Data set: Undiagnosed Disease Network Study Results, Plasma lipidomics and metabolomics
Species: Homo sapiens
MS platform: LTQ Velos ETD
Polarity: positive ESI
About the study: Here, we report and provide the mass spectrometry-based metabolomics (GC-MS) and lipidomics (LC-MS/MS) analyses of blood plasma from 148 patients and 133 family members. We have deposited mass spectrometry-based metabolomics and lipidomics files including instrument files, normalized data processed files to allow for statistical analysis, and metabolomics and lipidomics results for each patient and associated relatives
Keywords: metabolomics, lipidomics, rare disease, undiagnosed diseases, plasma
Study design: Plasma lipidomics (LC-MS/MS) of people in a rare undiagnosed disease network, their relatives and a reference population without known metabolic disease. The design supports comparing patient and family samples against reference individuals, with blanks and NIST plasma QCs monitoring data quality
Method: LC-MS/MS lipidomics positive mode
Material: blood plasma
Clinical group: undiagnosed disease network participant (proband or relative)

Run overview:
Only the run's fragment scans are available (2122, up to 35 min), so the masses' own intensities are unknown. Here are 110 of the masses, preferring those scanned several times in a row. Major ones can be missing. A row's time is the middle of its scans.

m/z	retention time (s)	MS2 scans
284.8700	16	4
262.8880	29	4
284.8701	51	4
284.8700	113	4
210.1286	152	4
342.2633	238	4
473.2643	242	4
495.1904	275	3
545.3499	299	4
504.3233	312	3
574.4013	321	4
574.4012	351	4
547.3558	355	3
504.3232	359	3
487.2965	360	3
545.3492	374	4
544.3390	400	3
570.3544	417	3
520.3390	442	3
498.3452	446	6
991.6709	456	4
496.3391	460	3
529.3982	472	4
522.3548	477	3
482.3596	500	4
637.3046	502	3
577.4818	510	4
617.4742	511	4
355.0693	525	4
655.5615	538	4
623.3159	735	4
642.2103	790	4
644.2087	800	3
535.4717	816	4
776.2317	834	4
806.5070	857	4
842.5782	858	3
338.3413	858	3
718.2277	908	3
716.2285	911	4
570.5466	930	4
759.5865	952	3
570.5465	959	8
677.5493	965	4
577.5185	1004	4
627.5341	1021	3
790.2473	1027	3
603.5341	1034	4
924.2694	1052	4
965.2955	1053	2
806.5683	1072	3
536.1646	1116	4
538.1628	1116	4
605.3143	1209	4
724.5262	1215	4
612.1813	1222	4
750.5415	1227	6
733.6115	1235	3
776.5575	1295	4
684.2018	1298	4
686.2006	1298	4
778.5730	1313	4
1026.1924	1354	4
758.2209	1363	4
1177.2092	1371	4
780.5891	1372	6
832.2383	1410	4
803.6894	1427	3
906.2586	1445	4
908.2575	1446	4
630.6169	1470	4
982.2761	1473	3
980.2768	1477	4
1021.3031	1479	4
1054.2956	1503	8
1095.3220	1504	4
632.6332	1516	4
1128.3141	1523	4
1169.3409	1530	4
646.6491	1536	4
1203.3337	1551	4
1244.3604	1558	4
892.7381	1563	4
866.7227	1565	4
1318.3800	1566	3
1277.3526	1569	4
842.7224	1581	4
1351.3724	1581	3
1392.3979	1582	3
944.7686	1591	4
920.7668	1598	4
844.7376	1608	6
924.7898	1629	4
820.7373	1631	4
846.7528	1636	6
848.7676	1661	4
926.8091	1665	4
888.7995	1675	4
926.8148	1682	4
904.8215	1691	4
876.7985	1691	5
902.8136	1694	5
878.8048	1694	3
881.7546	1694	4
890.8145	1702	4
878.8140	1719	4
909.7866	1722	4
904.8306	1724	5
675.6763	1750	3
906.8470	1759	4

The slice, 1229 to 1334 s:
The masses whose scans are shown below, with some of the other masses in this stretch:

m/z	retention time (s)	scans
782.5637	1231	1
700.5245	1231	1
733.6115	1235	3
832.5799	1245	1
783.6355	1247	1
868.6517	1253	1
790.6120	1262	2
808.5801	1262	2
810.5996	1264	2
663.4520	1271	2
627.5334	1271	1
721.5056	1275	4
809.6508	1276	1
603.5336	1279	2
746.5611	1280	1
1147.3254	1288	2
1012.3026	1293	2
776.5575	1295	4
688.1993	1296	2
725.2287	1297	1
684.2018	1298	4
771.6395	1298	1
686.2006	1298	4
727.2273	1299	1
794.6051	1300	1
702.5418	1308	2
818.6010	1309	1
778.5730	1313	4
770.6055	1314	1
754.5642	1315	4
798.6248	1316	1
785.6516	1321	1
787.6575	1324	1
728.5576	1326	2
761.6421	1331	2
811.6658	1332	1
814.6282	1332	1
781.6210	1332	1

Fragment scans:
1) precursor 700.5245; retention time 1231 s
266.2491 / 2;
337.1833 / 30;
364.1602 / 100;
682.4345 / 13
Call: Tentative composition C39H75NO7P+. A better scan would help confirm this.

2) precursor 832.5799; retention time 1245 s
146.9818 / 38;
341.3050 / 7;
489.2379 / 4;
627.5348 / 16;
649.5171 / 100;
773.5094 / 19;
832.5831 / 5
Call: Tentatively the lipid PC 38:4 (C46H84NO8P, [M+Na]+).
Peak assignments: 146.9818 C2H5NaO4P+ | 341.3050 C21H41O3+ | 489.2379 C25H39NaO6P+ | 773.5094 C43H75NaO8P+ loss of C3H9N | 832.5831 C46H84NNaO8P+ (precursor)

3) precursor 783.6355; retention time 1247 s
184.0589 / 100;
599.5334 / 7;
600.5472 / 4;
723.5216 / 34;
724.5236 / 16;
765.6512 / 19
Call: Tentative composition C45H88N2O6P+. A better scan would help confirm this.

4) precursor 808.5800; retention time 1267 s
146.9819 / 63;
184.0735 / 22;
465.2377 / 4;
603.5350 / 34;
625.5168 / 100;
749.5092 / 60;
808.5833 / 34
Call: Tentative composition C44H84NNaO8P+. Class: Glycerophospholipids.
Peak assignments: 146.9819 C2H5NaO4P+ | 465.2377 C23H39NaO6P+ | 603.5350 C39H71O4+ | 749.5092 C41H75NaO8P+ loss of C3H9N | 808.5833 C44H84NNaO8P+ (precursor)

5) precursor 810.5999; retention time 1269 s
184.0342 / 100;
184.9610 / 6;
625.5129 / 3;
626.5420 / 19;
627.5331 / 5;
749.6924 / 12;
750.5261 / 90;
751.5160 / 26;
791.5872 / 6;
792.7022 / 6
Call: Tentative composition C46H85NO8P+.

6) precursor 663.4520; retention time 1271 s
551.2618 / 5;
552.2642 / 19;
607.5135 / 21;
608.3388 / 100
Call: Ion formula C42H64O4P+; adduct and structure open. A better scan would help confirm this. Some main peaks are unassigned, so the spectrum may be mixed.

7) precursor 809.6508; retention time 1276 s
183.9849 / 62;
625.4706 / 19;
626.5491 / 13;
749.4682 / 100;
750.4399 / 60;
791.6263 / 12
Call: Tentative composition C47H90N2O6P+. A better scan would help confirm this. Some main peaks are unassigned, so the spectrum may be mixed.

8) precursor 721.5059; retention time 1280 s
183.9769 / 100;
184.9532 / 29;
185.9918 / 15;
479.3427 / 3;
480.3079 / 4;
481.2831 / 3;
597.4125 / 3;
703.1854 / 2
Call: Tentative composition C38H73O12+. A better scan would help confirm this. Some main peaks are unassigned, so the spectrum may be mixed.

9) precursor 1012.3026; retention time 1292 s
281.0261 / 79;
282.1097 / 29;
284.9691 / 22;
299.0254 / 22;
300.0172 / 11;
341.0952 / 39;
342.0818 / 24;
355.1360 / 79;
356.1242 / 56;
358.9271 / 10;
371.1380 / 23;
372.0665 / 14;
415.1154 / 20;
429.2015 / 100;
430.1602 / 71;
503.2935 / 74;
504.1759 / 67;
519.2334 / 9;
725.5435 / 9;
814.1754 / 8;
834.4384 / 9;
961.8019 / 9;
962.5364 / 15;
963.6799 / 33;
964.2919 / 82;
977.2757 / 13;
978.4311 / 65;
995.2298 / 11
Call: Reads as siloxane background ion. A better scan would help confirm this.

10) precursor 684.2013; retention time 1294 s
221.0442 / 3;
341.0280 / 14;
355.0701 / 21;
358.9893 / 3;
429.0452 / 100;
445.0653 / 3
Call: Reads as siloxane background ion. A better scan would help confirm this.

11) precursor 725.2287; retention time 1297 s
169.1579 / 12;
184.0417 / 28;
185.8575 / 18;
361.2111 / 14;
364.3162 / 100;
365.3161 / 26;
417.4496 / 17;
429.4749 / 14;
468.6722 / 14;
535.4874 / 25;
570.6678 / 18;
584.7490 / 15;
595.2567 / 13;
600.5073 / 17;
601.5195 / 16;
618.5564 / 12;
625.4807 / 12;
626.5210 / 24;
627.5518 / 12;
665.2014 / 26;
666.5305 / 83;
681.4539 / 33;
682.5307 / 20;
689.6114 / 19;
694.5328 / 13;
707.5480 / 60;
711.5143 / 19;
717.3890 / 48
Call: Tentative composition C33H41O18+. A better scan would help confirm this. Some main peaks are unassigned, so the spectrum may be mixed.

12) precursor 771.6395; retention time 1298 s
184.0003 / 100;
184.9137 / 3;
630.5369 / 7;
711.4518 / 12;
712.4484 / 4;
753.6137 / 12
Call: Tentatively the lipid SM 39:2;O2 (C44H87N2O6P, [M+H]+). A better scan would help confirm this.
Peak assignments: 184.0003 C3H7NO6P+

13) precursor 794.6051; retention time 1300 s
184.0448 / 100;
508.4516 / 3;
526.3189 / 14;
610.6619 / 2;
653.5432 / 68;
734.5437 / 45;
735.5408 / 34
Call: Tentative composition C46H85NO7P+. A better scan would help confirm this.

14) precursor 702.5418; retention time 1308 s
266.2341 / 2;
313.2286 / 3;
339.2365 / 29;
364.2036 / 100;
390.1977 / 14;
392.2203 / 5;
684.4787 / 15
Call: Tentative composition C39H77NO7P+. Class: Glycerophospholipids. A better scan would help confirm this.
Peak assignments: 364.2036 C20H31NO3P+ | 392.2203 C18H35NO6P+

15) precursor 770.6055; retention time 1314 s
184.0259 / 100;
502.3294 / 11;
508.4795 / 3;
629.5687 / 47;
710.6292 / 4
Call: Ion formula C44H85NO7P+; adduct and structure open. A better scan would help confirm this.

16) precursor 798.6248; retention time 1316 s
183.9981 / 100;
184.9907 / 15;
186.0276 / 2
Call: Tentative composition C46H87NO7P+. What was isolated is the M+2 isotope of that ion.

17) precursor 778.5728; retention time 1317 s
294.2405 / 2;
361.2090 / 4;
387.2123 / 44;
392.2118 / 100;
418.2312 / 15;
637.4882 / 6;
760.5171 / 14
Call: Ion formula C45H81NO7P+; adduct and structure open. Class: Glycerophospholipids. A better scan would help confirm this.
Peak assignments: 392.2118 C22H33O4P+•

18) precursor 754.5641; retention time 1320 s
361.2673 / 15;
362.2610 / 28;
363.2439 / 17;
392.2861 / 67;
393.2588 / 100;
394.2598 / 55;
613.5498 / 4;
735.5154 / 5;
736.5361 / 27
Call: Tentative composition C43H79NO7P+. What was isolated is the M+2 isotope of that ion.

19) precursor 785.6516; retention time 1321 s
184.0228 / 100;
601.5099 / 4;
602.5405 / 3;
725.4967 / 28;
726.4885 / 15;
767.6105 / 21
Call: Tentative composition C45H90N2O6P+.

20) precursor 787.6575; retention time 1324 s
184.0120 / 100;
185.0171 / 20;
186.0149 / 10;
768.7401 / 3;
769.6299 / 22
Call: Tentative composition C45H90N2O6P+. What was isolated is the M+2 isotope of that ion.

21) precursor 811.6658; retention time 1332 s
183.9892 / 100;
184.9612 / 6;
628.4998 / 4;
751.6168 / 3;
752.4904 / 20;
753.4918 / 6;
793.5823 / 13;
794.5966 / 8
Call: Tentative composition C47H92N2O6P+. A better scan would help confirm this.

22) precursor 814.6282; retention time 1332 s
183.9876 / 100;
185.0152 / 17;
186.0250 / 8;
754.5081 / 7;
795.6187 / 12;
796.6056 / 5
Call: Tentative composition C46H89NO8P+. A better scan would help confirm this.

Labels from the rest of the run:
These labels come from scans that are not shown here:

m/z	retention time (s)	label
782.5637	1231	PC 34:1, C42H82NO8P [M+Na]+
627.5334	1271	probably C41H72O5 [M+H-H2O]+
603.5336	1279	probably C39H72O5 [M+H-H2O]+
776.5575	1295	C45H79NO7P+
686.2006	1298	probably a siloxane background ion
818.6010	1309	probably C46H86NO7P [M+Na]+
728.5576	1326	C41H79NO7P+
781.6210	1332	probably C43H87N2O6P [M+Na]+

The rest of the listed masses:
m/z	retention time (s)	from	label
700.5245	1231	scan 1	tentatively C39H75NO7P+
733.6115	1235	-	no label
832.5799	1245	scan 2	tentatively PC 38:4, C46H84NO8P [M+Na]+
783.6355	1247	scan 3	tentatively C45H88N2O6P+
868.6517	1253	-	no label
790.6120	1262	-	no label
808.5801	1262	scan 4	tentatively C44H84NNaO8P+
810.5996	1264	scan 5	tentatively C46H85NO8P+
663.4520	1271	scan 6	probably C42H64O4P+ (the spectrum may be mixed)
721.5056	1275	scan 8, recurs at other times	tentatively C38H73O12+ (the spectrum may be mixed) (perhaps background, or a peak's tail)
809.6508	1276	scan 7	tentatively C47H90N2O6P+ (the spectrum may be mixed)
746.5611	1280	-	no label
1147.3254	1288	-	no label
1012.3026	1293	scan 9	probably a siloxane background ion
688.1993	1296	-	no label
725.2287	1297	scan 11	tentatively C33H41O18+ (the spectrum may be mixed)
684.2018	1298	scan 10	probably a siloxane background ion
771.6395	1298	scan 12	tentatively SM 39:2;O2, C44H87N2O6P [M+H]+
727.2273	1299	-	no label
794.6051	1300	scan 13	tentatively C46H85NO7P+
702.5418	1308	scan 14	tentatively C39H77NO7P+
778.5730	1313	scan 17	probably C45H81NO7P+
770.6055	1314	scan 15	probably C44H85NO7P+
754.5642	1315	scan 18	perhaps an isotope peak of C43H79NO7P+
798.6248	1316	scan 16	perhaps an isotope peak of C46H87NO7P+
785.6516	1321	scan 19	tentatively C45H90N2O6P+
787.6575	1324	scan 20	perhaps an isotope peak of C45H90N2O6P+
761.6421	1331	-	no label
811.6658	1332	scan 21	tentatively C47H92N2O6P+
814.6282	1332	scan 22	tentatively C46H89NO8P+